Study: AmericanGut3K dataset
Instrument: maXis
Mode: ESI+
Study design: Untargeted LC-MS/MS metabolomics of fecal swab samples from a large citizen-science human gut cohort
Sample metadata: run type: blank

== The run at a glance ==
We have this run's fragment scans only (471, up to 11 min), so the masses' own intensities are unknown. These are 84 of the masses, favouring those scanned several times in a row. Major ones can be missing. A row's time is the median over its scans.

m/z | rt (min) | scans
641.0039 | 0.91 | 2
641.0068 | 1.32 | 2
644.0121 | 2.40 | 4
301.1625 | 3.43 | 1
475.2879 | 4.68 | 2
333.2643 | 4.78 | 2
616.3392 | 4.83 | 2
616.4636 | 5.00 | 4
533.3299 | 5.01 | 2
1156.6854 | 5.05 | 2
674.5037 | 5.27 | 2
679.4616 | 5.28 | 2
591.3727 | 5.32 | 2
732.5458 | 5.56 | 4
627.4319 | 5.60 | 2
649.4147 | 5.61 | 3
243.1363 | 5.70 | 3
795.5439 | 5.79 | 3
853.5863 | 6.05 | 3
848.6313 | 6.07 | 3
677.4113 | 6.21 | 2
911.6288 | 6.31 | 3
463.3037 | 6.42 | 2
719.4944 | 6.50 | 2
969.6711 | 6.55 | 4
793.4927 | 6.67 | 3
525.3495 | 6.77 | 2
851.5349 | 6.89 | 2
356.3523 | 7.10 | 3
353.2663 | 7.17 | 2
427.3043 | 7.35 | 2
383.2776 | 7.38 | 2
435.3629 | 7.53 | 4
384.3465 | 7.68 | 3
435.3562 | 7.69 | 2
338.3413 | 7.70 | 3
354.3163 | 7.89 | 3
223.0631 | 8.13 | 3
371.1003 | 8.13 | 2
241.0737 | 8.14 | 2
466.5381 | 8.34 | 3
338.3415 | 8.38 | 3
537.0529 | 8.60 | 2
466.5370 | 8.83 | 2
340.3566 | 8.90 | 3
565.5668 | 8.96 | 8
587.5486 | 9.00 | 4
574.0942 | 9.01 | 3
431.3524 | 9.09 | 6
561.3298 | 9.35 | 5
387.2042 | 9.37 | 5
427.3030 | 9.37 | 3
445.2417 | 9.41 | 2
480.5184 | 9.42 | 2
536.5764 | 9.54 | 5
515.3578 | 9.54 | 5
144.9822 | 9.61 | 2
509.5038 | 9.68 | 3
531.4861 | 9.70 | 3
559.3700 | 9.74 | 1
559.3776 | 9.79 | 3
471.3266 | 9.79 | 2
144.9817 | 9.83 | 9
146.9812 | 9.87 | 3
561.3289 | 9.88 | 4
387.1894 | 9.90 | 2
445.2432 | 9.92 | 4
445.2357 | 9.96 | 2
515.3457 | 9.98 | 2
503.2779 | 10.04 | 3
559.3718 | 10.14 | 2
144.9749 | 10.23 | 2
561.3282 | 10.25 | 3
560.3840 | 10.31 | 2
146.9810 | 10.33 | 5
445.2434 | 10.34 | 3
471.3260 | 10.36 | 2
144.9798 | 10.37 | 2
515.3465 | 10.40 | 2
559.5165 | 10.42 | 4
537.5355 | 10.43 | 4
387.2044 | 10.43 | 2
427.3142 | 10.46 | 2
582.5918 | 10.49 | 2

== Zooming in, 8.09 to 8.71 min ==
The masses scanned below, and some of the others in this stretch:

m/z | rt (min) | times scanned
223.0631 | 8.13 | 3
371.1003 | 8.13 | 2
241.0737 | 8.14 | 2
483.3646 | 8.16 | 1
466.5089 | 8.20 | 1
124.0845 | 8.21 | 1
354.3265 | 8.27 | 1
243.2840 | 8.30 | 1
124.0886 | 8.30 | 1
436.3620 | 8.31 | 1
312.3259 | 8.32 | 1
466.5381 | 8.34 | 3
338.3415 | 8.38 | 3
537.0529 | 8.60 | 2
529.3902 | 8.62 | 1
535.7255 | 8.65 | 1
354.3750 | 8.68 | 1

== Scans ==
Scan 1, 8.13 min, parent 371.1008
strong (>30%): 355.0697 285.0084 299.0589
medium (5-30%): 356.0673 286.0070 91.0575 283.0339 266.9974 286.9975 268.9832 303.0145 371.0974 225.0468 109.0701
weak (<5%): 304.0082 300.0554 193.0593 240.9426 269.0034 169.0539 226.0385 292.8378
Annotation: Likely siloxane background ion. Confidence 0.95.

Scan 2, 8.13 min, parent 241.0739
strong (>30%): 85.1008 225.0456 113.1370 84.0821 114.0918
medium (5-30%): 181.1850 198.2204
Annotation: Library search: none. Formula: undetermined. Fragments with one fitting formula: 114.0918 C6H12NO+, 85.1008 C6H13+.

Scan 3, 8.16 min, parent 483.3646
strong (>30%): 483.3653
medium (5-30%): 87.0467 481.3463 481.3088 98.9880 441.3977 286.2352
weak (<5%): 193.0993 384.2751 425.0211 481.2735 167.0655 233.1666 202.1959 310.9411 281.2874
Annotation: Ion formula probably C26H52NaO6+. This scan alone may not settle the call.

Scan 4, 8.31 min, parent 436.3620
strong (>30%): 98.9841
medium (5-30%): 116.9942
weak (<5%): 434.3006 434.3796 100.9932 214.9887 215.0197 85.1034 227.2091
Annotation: Tentatively Tris(2-ethylhexyl)phosphate, CCCCC(CC)COP(=O)(OCC(CC)CCCC)OCC(CC)CCCC (C24H51O4P, [M+H]+). The selected precursor is its M+1 isotope peak. Confidence 0.52.

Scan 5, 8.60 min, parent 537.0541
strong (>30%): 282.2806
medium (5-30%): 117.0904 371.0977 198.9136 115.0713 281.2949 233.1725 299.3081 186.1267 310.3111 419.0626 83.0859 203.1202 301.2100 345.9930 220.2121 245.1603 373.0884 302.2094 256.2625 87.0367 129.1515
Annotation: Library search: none. Formula: undetermined. Fragments with one fitting formula: 83.0859 C6H11+.

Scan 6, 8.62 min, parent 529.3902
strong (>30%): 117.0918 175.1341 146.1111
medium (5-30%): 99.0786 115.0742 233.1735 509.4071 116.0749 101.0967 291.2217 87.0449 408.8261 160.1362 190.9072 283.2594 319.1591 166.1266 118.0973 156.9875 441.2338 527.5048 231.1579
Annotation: Ion formula probably C33H53O5+. This scan alone may not settle the call.

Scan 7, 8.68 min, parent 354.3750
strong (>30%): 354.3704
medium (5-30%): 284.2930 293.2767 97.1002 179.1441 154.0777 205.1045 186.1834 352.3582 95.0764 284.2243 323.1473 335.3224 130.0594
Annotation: The ion is C23H48NO+. This scan alone may not settle the call.

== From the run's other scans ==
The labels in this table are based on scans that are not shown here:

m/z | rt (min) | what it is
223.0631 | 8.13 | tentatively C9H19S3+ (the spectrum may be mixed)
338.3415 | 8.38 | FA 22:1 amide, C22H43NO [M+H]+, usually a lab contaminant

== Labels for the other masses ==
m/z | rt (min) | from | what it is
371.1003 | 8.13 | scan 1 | probably a siloxane background ion
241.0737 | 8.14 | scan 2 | unknown
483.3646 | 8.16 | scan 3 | tentatively C26H52NaO6+
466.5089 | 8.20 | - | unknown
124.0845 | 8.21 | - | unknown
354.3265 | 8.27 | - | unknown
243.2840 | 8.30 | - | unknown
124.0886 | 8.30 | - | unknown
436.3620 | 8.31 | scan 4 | perhaps an isotope peak of C24H52O4P+
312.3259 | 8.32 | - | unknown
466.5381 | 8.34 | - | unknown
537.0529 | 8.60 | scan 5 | unknown
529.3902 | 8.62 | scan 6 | tentatively C33H53O5+
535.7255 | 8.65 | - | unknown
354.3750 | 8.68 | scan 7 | probably C23H48NO+